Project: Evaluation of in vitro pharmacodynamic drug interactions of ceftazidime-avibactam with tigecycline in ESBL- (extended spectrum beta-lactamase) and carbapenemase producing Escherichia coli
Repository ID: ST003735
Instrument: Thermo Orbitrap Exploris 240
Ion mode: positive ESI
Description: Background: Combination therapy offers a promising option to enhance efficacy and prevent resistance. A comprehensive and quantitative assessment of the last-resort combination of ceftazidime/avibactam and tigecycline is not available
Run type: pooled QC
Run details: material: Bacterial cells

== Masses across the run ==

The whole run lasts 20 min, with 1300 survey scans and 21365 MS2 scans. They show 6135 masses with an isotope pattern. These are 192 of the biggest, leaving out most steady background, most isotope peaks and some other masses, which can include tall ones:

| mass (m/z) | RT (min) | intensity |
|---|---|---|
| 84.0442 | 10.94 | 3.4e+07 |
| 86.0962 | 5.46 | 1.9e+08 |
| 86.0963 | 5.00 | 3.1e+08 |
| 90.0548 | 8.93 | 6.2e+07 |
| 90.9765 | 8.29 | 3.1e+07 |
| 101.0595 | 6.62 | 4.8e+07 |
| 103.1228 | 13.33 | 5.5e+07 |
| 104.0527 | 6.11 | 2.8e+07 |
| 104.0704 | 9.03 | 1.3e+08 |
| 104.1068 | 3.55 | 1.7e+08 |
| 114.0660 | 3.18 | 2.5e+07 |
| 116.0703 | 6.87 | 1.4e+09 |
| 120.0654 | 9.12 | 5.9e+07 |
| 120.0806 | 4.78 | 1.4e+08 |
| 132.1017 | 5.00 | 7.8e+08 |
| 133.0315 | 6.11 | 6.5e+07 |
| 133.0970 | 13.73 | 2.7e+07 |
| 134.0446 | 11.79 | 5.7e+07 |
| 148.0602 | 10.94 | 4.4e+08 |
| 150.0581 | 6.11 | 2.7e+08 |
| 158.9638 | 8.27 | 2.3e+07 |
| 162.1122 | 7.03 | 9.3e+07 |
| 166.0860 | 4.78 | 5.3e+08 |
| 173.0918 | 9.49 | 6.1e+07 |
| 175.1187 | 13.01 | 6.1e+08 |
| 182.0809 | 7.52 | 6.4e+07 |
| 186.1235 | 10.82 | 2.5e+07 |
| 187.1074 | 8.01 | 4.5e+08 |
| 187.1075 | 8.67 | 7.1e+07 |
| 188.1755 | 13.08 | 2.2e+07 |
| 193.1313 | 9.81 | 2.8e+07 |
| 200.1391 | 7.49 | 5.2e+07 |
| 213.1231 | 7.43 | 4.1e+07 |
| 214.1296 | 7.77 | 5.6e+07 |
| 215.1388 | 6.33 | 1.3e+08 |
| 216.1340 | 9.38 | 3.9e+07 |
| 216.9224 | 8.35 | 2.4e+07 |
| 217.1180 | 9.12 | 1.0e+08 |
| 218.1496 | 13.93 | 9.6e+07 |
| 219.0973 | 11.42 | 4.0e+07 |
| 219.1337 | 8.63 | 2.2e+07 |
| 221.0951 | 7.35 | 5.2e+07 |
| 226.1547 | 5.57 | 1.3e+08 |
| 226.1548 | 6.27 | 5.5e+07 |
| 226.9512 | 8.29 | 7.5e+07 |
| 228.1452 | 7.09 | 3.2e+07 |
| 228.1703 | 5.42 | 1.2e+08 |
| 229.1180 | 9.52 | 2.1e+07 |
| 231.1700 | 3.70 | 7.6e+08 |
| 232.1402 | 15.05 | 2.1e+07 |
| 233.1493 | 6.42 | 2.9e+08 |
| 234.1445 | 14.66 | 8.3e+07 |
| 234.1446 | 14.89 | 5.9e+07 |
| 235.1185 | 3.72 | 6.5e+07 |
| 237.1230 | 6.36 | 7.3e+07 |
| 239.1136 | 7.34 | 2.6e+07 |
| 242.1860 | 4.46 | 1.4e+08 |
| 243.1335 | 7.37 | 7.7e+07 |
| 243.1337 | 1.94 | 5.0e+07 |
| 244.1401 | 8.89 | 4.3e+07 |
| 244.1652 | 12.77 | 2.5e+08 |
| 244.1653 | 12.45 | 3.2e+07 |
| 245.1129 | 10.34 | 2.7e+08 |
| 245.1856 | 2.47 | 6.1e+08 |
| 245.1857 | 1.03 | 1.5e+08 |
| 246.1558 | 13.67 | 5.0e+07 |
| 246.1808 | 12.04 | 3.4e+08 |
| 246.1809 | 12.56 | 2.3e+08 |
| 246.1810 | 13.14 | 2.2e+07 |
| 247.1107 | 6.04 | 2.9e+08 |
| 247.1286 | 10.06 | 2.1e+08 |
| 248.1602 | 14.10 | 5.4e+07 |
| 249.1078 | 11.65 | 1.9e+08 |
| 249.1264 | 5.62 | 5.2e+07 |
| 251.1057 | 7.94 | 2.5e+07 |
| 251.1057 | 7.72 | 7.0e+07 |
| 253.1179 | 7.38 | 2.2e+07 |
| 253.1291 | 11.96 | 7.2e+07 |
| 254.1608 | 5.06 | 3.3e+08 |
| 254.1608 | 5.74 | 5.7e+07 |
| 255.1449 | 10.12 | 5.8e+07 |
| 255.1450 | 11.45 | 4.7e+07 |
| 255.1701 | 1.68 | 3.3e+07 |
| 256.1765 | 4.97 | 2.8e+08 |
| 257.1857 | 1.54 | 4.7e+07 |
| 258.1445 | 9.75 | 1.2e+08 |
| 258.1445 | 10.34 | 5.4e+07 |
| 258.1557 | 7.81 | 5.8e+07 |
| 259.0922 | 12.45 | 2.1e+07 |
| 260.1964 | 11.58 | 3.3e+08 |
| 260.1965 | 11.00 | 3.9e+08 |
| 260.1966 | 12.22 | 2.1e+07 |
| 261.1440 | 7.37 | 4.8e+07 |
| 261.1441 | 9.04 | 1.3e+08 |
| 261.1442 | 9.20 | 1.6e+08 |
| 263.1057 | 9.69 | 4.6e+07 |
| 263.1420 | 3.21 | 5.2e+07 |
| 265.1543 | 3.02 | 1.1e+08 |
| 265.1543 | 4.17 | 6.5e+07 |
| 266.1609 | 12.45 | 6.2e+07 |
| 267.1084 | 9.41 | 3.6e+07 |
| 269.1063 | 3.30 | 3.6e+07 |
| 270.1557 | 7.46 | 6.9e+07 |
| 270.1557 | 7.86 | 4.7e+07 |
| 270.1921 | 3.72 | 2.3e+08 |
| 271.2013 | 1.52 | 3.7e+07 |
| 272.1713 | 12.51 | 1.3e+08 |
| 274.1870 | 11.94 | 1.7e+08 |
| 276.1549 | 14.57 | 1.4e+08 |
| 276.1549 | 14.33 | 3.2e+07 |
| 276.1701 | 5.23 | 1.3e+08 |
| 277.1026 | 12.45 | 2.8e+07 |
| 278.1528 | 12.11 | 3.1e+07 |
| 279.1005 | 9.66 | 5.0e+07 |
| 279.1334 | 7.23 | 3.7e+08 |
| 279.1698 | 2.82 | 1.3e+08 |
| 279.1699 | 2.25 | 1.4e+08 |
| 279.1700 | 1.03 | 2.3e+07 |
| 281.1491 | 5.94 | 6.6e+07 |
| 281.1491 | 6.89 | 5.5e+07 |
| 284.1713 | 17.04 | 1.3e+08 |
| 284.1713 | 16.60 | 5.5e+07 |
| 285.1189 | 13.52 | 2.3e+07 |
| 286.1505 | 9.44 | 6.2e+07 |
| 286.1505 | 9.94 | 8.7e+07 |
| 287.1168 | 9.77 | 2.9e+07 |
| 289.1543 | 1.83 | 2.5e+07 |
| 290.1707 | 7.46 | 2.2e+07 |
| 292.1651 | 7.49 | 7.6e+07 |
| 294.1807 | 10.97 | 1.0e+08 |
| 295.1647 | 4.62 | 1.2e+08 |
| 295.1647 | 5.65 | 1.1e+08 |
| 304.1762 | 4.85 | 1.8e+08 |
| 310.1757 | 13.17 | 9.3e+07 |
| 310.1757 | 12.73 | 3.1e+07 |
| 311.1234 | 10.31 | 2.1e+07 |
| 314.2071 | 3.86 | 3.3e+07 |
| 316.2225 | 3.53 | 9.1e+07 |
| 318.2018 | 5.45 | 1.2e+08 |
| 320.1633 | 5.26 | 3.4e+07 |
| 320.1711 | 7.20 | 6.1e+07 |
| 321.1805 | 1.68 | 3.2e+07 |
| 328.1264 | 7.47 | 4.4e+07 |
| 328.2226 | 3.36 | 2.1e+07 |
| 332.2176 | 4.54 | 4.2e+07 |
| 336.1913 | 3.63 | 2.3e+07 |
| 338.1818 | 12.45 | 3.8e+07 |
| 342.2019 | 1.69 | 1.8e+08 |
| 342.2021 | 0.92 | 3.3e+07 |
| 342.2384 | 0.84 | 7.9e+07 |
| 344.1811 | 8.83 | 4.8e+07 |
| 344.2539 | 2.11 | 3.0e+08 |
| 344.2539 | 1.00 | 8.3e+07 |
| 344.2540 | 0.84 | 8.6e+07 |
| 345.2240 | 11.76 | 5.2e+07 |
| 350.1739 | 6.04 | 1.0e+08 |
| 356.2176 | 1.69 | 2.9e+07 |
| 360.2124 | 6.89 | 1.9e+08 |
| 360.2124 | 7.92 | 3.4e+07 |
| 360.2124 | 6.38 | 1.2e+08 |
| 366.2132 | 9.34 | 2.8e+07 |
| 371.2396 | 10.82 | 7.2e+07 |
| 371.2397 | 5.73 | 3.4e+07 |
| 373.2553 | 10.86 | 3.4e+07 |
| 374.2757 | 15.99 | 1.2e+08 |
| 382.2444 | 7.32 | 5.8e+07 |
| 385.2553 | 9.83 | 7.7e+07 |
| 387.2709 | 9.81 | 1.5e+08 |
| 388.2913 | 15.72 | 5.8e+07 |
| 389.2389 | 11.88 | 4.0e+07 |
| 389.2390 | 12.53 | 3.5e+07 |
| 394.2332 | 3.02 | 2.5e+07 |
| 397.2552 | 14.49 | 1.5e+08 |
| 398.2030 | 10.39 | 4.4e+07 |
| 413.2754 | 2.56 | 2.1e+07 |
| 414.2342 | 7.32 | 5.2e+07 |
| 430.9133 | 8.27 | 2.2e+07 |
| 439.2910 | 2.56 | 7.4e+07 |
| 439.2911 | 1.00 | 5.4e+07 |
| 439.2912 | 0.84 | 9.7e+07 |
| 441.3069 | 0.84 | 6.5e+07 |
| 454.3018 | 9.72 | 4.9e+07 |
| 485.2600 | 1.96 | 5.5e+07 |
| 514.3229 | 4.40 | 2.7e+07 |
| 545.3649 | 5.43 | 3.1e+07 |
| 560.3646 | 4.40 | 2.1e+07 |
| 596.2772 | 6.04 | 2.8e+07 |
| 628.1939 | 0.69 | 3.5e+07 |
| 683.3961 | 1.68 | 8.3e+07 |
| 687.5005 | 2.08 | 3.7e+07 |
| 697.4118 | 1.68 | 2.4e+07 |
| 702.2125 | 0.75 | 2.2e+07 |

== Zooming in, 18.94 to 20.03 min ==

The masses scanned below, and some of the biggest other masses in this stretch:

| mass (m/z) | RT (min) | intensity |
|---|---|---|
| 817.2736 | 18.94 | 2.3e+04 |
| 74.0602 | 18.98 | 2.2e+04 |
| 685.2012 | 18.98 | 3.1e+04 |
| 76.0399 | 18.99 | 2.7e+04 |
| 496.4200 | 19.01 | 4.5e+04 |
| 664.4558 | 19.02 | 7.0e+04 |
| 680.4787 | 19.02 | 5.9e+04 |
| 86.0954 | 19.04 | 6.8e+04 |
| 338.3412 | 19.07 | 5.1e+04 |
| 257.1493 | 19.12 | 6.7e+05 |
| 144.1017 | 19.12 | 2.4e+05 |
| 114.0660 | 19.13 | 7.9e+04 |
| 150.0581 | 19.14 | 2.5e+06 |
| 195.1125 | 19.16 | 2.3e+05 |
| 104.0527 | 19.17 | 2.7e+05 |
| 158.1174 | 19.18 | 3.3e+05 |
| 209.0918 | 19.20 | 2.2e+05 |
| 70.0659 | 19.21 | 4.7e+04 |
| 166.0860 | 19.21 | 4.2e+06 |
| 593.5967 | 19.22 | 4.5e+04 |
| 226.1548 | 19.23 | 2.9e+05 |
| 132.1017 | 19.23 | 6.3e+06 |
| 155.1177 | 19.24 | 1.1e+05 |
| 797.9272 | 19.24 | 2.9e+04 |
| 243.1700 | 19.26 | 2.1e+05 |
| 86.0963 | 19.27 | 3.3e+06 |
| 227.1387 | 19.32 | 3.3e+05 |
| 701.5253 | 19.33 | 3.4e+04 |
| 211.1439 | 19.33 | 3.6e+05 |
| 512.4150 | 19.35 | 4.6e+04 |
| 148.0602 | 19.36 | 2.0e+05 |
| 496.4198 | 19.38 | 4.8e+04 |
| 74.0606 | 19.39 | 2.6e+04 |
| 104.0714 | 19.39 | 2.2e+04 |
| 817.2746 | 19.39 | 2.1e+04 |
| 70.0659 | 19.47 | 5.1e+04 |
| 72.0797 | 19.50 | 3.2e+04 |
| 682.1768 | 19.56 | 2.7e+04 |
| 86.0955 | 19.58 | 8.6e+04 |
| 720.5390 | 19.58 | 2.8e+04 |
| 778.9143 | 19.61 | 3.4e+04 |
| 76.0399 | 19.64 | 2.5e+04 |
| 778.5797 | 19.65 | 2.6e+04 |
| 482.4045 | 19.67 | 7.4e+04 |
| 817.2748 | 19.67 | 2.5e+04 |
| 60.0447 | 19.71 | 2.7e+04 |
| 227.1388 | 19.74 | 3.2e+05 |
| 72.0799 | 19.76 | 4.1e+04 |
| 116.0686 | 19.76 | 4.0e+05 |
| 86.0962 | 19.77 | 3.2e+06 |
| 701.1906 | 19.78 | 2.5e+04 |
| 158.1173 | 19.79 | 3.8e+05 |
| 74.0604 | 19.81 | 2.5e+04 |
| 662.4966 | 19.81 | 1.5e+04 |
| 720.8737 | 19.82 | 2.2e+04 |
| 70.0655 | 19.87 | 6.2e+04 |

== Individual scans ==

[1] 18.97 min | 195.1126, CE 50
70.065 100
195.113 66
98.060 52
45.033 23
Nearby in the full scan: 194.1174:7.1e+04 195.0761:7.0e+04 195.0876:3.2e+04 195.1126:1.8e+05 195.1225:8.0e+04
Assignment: Composition C10H15N2O2+; not identified further.
Peaks: m/z 195.113 precursor; m/z 98.060 C5H8NO+ loss of C5H7NO; m/z 70.065 C4H8N+ loss of C6H7NO2; m/z 45.033 C2H5O+ loss of C8H10N2O

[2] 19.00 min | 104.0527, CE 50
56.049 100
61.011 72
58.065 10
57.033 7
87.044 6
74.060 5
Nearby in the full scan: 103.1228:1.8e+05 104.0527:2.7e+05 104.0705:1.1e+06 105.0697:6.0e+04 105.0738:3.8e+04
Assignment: Ion C4H10NS+, likely [M+H]+ of C4H9NS; structure open.
Chance of each structure for C4H9NS [M+H]+: CSCCC=N (in silico), p=0.17; 1-(methylsulfanylmethyl)aziridine, CSCN1CC1, p=0.10; N-(methylsulfanylmethyl)ethenamine, C=CNCSC, p=0.05; other, p=0.68
Peaks: m/z 61.011 C2H5S+ loss of C2H5N; m/z 58.065 C3H8N+ loss of CH2S; m/z 56.049 C3H6N+ loss of CH4S

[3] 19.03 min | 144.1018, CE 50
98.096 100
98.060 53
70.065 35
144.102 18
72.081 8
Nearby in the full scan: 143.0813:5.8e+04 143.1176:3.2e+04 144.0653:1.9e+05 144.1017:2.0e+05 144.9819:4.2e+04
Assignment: Composition C7H14NO2+; not identified further. Likely class: Carboxylic acids and derivatives.
Peaks: m/z 144.102 precursor; m/z 98.096 C6H12N+ loss of CH2O2; m/z 98.060 C5H8NO+ loss of C2H6O; m/z 72.081 C4H10N+ loss of C3H4O2; m/z 70.065 C4H8N+ loss of C3H6O2

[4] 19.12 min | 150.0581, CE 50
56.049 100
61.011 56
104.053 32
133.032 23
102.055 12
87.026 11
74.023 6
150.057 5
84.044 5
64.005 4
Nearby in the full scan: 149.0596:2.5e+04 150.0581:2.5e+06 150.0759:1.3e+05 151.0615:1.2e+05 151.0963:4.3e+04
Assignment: Putatively Methionine (C5H11NO2S, [M+H]+): CSCCC(N)C(=O)O. (Organic acids and derivatives > Carboxylic acids and derivatives).
Peaks: m/z 150.057 precursor; m/z 133.032 C5H9O2S+ loss of NH3; m/z 104.053 C4H10NS+ loss of CH2O2; m/z 102.055 C4H8NO2+ loss of CH4S; m/z 87.026 C4H7S+ loss of CH5NO2; m/z 84.044 C4H6NO+; m/z 74.023 C2H4NO2+ loss of C3H8S; m/z 61.011 C2H5S+ loss of C3H7NO2; m/z 56.049 C3H6N+ loss of C2H6O2S

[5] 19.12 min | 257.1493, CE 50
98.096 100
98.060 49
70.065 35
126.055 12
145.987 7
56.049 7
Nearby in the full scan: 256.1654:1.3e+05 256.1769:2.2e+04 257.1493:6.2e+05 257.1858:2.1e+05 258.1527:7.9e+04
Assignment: Ion C12H21N2O4+, likely [M+H]+ of C12H20N2O4; structure open. Likely class: Carboxylic acids and derivatives.
Chance of each structure for C12H20N2O4 [M+H]+: CCC(C)C(NC(=O)CN1CCCC1=O)C(=O)O, p=0.10; CC(C)CC(NC(=O)C1CCCN1C=O)C(=O)O (in silico), p=0.06; CCC(C)C(NC(=O)C1CCCN1C=O)C(=O)O (in silico), p=0.05; CC(C)CC(NC(=O)CN1CCCC1=O)C(=O)O, p=0.03; other, p=0.76
Peaks: m/z 126.055 C6H8NO2+ loss of C6H13NO2; m/z 98.096 C6H12N+ loss of C6H9NO4; m/z 98.060 C5H8NO+ loss of C7H13NO3; m/z 70.065 C4H8N+ loss of C8H13NO4; m/z 56.049 C3H6N+

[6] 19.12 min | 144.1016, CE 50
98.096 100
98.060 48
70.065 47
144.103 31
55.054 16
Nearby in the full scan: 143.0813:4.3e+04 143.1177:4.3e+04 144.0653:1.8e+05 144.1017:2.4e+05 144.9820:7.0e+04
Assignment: Composition C7H14NO2+; not identified further. Likely class: Carboxylic acids and derivatives.
Peaks: m/z 144.103 precursor; m/z 98.096 C6H12N+ loss of CH2O2; m/z 98.060 C5H8NO+ loss of C2H6O; m/z 70.065 C4H8N+ loss of C3H6O2; m/z 55.054 C4H7+ loss of C3H7NO2

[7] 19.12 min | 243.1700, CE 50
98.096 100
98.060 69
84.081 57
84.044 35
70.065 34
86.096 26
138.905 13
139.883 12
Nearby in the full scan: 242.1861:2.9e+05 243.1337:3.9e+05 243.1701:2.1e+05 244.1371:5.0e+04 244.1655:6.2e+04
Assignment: Composition C12H23N2O3+; not identified further.
Peaks: m/z 98.096 C6H12N+ loss of C6H11NO3; m/z 98.060 C5H8NO+ loss of C7H15NO2; m/z 86.096 C5H12N+ loss of C7H11NO3; m/z 84.081 C5H10N+ loss of C7H13NO3; m/z 84.044 C4H6NO+ loss of C8H17NO2; m/z 70.065 C4H8N+ loss of C8H15NO3

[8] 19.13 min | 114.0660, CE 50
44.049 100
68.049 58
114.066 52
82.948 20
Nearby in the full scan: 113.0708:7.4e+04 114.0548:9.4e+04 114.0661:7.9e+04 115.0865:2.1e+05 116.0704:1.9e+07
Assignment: Ion C4H8N3O+, likely [M+H]+ of C4H7N3O; structure open.
Chance of each structure for C4H7N3O [M+H]+: Creatinine, CN1CC(=O)NC1=N, p=0.34; other, p=0.66
Peaks: m/z 114.066 precursor; m/z 44.049 C2H6N+ loss of C2H2N2O

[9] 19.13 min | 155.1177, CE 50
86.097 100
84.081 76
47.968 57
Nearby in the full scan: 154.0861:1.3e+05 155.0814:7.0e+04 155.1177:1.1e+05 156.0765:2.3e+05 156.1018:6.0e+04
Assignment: Composition C8H15N2O+; not identified further.
Peaks: m/z 86.097 C5H12N+ loss of C3H3NO; m/z 84.081 C5H10N+ loss of C3H5NO

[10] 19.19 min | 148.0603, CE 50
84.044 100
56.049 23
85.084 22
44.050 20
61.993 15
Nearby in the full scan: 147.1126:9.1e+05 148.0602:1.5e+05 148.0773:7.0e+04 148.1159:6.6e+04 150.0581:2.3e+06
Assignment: Ion C5H10NO4+, likely [M+H]+ of C5H9NO4; structure open. Likely class: Carboxylic acids and derivatives.
Chance of each structure for C5H9NO4 [M+H]+: glutamic acid, NC(CCC(=O)O)C(=O)O, p=0.48; 2-Oxo-4-hydroxy-5-aminovalerate, NCC(O)CC(=O)C(=O)O, p=0.06; 4-Hydroxyglutamate semialdehyde, NC(CC(O)C=O)C(=O)O, p=0.04; other, p=0.42
Peaks: m/z 84.044 C4H6NO+ loss of CH2O2 + H2O; m/z 56.049 C3H6N+ loss of C2H4O4; m/z 44.050 C2H6N+ loss of C3H4O4

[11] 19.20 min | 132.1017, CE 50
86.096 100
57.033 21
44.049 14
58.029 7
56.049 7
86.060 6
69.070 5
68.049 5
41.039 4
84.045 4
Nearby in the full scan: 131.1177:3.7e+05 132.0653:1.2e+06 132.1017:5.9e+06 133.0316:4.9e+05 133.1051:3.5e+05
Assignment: [M+H]+ of C6H13NO2. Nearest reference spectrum Leucine, CC(C)CC(N)C(=O)O; the fit is partial, so an isomer is as likely. Could also be Norleucine (CCCCC(N)C(=O)O). (Organic acids and derivatives / Carboxylic acids and derivatives).
Peaks: m/z 86.096 C5H12N+ loss of CH2O2; m/z 69.070 C5H9+ loss of CH5NO2; m/z 44.049 C2H6N+ loss of C4H8O2; m/z 41.039 C3H5+ loss of C3H9NO2

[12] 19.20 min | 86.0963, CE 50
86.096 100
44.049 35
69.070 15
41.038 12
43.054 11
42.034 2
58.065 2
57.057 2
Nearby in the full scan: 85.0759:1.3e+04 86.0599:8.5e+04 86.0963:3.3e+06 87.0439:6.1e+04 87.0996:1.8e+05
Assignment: Composition C5H12N+; not identified further. Possibly formed in the source.
Peaks: m/z 86.096 precursor; m/z 69.070 C5H9+ loss of NH3; m/z 58.065 C3H8N+ loss of C2H4; m/z 44.049 C2H6N+ loss of C3H6; m/z 43.054 C3H7+ loss of C2H5N; m/z 42.034 C2H4N+ loss of C3H8; m/z 41.038 C3H5+ loss of C2H7N

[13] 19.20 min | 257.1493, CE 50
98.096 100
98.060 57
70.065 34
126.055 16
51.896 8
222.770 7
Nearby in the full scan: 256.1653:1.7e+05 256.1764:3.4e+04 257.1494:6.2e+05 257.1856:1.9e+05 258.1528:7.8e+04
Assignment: Ion C12H21N2O4+, likely [M+H]+ of C12H20N2O4; structure open. Likely class: Carboxylic acids and derivatives.
Chance of each structure for C12H20N2O4 [M+H]+: CCC(C)C(NC(=O)CN1CCCC1=O)C(=O)O, p=0.10; CC(C)CC(NC(=O)C1CCCN1C=O)C(=O)O (in silico), p=0.06; CCC(C)C(NC(=O)C1CCCN1C=O)C(=O)O (in silico), p=0.05; CC(C)CC(NC(=O)CN1CCCC1=O)C(=O)O, p=0.03; other, p=0.76
Peaks: m/z 126.055 C6H8NO2+ loss of C6H13NO2; m/z 98.096 C6H12N+ loss of C6H9NO4; m/z 98.060 C5H8NO+ loss of C7H13NO3; m/z 70.065 C4H8N+ loss of C8H13NO4

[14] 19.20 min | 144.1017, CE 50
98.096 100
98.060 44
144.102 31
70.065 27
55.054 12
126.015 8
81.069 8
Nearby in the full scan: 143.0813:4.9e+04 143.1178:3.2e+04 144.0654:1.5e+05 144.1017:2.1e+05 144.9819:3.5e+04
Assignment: Composition C7H14NO2+; not identified further. Likely class: Carboxylic acids and derivatives.
Peaks: m/z 144.102 precursor; m/z 98.096 C6H12N+ loss of CH2O2; m/z 98.060 C5H8NO+ loss of C2H6O; m/z 81.069 C6H9+ loss of CH5NO2; m/z 70.065 C4H8N+ loss of C3H6O2; m/z 55.054 C4H7+ loss of C3H7NO2

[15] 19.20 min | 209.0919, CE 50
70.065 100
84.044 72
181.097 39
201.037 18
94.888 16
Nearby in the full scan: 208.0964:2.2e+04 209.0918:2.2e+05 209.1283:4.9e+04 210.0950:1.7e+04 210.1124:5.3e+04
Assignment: Composition C10H13N2O3+; not identified further.
Chance of each structure for C10H14N2O4 [M+H-H2O]+: PyroGlu-Pro, O=C1CCC(C(=O)N2CCCC2C(=O)O)N1, p=0.16; other, p=0.84
Peaks: m/z 181.097 C9H13N2O2+ loss of CO; m/z 84.044 C4H6NO+ loss of C6H7NO2; m/z 70.065 C4H8N+ loss of C6H5NO3

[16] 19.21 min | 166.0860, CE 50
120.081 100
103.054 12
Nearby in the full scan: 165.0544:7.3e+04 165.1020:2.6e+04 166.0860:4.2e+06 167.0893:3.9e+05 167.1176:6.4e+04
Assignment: [M+H]+, C9H11NO2, NC(Cc1ccccc1)C(=O)O, Phenylalanine [level 2]. (Organic acids and derivatives > Carboxylic acids and derivatives).
Peaks: m/z 120.081 C8H10N+ loss of CH2O2; m/z 103.054 C8H7+ loss of CH5NO2

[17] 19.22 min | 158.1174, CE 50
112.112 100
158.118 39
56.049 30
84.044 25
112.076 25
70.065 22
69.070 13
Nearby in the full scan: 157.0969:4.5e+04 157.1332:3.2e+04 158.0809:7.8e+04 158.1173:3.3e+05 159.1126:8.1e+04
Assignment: Ion C8H16NO2+, likely [M+H]+ of C8H15NO2; structure open. Likely class: Carboxylic acids and derivatives.
Chance of each structure for C8H15NO2 [M+H]+: 2-(ethenylamino)-4-methylpentanoic acid, C=CNC(CC(C)C)C(=O)O, p=0.18; 2-methyl-4-(2-methylpropyl)-1,3-oxazolidin-5-one, CC(C)CC1NC(C)OC1=O, p=0.09; 2-(pentylideneamino)propanoic acid, CCCCC=NC(C)C(=O)O, p=0.06; C=CNC(C(=O)O)C(C)CC (in silico), p=0.05; other, p=0.62
Peaks: m/z 158.118 precursor; m/z 112.112 C7H14N+ loss of CH2O2; m/z 112.076 C6H10NO+ loss of C2H6O; m/z 84.044 C4H6NO+ loss of C4H10O; m/z 70.065 C4H8N+ loss of C4H8O2; m/z 69.070 C5H9+ loss of C3H7NO2; m/z 56.049 C3H6N+ loss of C5H10O2

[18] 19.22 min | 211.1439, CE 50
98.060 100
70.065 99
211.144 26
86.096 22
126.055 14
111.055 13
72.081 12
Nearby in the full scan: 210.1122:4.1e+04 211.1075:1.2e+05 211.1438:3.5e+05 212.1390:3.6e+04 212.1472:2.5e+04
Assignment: Composition C11H19N2O2+; not identified further. Likely class: Carboxylic acids and derivatives.
Peaks: m/z 211.144 precursor; m/z 126.055 C6H8NO2+ loss of C5H11N; m/z 111.055 C5H7N2O+ loss of C6H12O; m/z 98.060 C5H8NO+ loss of C6H11NO; m/z 86.096 C5H12N+ loss of C6H7NO2; m/z 72.081 C4H10N+ loss of C7H9NO2; m/z 70.065 C4H8N+ loss of C7H11NO2

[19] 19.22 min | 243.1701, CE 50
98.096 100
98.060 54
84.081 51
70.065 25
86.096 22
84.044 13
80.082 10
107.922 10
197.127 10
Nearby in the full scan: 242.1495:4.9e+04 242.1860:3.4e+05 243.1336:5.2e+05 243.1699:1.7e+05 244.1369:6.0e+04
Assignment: Composition C12H23N2O3+; not identified further.
Peaks: m/z 98.096 C6H12N+ loss of C6H11NO3; m/z 98.060 C5H8NO+ loss of C7H15NO2; m/z 86.096 C5H12N+ loss of C7H11NO3; m/z 84.081 C5H10N+ loss of C7H13NO3; m/z 84.044 C4H6NO+ loss of C8H17NO2; m/z 70.065 C4H8N+ loss of C8H15NO3

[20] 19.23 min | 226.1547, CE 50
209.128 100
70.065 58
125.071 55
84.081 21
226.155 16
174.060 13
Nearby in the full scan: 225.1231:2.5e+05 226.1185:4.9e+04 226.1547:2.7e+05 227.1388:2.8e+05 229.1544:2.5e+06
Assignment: Ion C11H20N3O2+, likely [M+H]+ of C11H19N3O2; structure open. Likely class: Carboxylic acids and derivatives.
Peaks: m/z 226.155 precursor; m/z 209.128 C11H17N2O2+ loss of NH3; m/z 125.071 C6H9N2O+ loss of C5H11NO; m/z 84.081 C5H10N+ loss of C6H10N2O2; m/z 70.065 C4H8N+ loss of C7H12N2O2

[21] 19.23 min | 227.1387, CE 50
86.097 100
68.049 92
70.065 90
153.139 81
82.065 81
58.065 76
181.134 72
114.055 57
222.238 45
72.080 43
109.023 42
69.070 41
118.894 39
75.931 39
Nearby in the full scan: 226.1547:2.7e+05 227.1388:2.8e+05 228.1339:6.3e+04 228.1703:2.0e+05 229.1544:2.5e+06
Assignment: Ion C11H19N2O3+, likely [M+H]+ of C11H18N2O3; structure open. Likely class: Carboxylic acids and derivatives.
Chance of each structure for C11H18N2O3 [M+H]+: cyclo(L-Leu-L-4-Hyp), CC(C)CC1NC(=O)C2CC(O)CN2C1=O, p=0.12; CC(C)CC1NC(=O)C2C(O)CCN2C1=O, p=0.10; CCC(C)C1NC(=O)C2C(O)CCN2C1=O, p=0.07; CCC(C)C1NC(=O)C2CCC(O)N2C1=O, p=0.04; Staphyloamide A, CCC(C)C1NC(=O)C2(O)CCCN2C1=O, p=0.04; other, p=0.63
Peaks: m/z 181.134 C10H17N2O+ loss of CH2O2; m/z 153.139 C9H17N2+ loss of C2H2O3; m/z 114.055 C5H8NO2+ loss of C6H11NO; m/z 86.097 C5H12N+ loss of C6H7NO3; m/z 82.065 C5H8N+ loss of C6H11NO3; m/z 72.080 C4H10N+ loss of C7H9NO3; m/z 70.065 C4H8N+ loss of C7H11NO3; m/z 69.070 C5H9+ loss of C6H10N2O3; m/z 68.049 C4H6N+ loss of C7H13NO3; m/z 58.065 C3H8N+ loss of C8H11NO3

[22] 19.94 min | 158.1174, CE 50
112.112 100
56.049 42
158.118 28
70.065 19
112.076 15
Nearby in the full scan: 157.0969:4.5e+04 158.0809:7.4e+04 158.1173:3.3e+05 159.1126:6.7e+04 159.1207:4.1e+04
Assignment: Ion C8H16NO2+, likely [M+H]+ of C8H15NO2; structure open. Likely class: Carboxylic acids and derivatives.
Peaks: m/z 158.118 precursor; m/z 112.112 C7H14N+ loss of CH2O2; m/z 112.076 C6H10NO+ loss of C2H6O; m/z 70.065 C4H8N+ loss of C4H8O2; m/z 56.049 C3H6N+ loss of C5H10O2

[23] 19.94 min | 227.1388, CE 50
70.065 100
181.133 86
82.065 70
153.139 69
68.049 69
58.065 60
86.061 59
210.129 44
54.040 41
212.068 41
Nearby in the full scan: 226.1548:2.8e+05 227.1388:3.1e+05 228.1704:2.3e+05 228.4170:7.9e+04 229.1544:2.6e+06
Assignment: Ion C11H19N2O3+, likely [M+H]+ of C11H18N2O3; structure open. Likely class: Carboxylic acids and derivatives.
Peaks: m/z 181.133 C10H17N2O+ loss of CH2O2; m/z 153.139 C9H17N2+ loss of C2H2O3; m/z 86.061 C4H8NO+ loss of C7H11NO2; m/z 82.065 C5H8N+ loss of C6H11NO3; m/z 70.065 C4H8N+ loss of C7H11NO3; m/z 68.049 C4H6N+ loss of C7H13NO3; m/z 58.065 C3H8N+ loss of C8H11NO3

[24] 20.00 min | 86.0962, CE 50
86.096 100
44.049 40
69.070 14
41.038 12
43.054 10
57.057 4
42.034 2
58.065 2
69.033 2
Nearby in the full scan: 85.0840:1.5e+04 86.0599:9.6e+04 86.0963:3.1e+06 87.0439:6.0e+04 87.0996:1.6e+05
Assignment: Composition C5H12N+; not identified further. Possibly formed in the source.
Peaks: m/z 86.096 precursor; m/z 69.070 C5H9+ loss of NH3; m/z 58.065 C3H8N+ loss of C2H4; m/z 44.049 C2H6N+ loss of C3H6; m/z 43.054 C3H7+ loss of C2H5N; m/z 42.034 C2H4N+ loss of C3H8; m/z 41.038 C3H5+ loss of C2H7N

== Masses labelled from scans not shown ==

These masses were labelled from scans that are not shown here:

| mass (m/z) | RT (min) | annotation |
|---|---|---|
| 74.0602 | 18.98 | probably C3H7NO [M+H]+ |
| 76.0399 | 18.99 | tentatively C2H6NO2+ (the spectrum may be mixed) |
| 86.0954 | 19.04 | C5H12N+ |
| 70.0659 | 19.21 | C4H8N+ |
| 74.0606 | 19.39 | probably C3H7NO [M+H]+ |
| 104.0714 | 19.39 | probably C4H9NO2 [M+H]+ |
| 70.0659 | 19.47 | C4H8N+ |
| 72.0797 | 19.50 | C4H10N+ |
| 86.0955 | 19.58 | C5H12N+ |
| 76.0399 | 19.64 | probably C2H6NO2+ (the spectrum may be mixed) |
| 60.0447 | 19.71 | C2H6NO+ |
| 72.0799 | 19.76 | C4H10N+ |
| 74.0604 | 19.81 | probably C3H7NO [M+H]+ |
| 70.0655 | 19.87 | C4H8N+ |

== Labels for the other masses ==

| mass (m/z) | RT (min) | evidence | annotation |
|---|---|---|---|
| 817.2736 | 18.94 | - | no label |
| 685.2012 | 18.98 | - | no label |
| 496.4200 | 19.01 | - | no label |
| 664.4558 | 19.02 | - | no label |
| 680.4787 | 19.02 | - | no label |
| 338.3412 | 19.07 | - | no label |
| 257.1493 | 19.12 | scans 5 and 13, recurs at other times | probably C12H20N2O4 [M+H]+ (perhaps background, or a peak's tail) |
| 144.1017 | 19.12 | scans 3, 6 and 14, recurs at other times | C7H14NO2+ (perhaps background, or a peak's tail) |
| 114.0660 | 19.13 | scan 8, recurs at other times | probably C4H7N3O [M+H]+ (perhaps background, or a peak's tail) |
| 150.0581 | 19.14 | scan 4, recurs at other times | putatively Methionine, C5H11NO2S [M+H]+ (perhaps background, or a peak's tail) |
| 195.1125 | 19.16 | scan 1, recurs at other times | C10H15N2O2+ (perhaps background, or a peak's tail) |
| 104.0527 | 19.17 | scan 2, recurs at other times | probably C4H9NS [M+H]+ (perhaps background, or a peak's tail) |
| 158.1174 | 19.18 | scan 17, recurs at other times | probably C8H15NO2 [M+H]+ (perhaps background, or a peak's tail) |
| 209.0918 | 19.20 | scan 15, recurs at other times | C10H13N2O3+ (perhaps background, or a peak's tail) |
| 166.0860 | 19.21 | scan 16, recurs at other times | putatively Phenylalanine, C9H11NO2 [M+H]+ (perhaps background, or a peak's tail) |
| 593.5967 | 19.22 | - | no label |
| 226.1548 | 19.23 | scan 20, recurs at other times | probably C11H19N3O2 [M+H]+ (perhaps background, or a peak's tail) |
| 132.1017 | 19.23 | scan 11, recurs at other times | tentatively Leucine or an isomer, C6H13NO2 [M+H]+ (perhaps background, or a peak's tail) |
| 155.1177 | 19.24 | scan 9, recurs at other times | C8H15N2O+ (perhaps background, or a peak's tail) |
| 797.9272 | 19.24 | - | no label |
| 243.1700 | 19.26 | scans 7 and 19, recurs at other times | C12H23N2O3+ (perhaps background, or a peak's tail) |
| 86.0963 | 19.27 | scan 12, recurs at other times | C5H12N+ (perhaps background, or a peak's tail) |
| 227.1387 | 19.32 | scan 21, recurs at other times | probably C11H18N2O3 [M+H]+ (perhaps background, or a peak's tail) |
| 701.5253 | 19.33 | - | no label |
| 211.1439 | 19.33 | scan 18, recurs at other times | C11H19N2O2+ (perhaps background, or a peak's tail) |
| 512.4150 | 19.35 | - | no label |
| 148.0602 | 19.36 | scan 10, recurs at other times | probably C5H9NO4 [M+H]+ (perhaps background, or a peak's tail) |
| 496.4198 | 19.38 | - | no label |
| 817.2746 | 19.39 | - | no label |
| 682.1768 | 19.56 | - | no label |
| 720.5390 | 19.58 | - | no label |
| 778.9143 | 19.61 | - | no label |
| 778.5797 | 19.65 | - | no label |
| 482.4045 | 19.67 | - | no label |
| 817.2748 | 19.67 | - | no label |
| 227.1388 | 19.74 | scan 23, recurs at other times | probably C11H18N2O3 [M+H]+ (perhaps background, or a peak's tail) |
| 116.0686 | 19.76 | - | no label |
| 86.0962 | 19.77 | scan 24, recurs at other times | C5H12N+ (perhaps background, or a peak's tail) |
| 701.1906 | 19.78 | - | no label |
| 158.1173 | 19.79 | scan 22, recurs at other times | probably C8H15NO2 [M+H]+ (perhaps background, or a peak's tail) |
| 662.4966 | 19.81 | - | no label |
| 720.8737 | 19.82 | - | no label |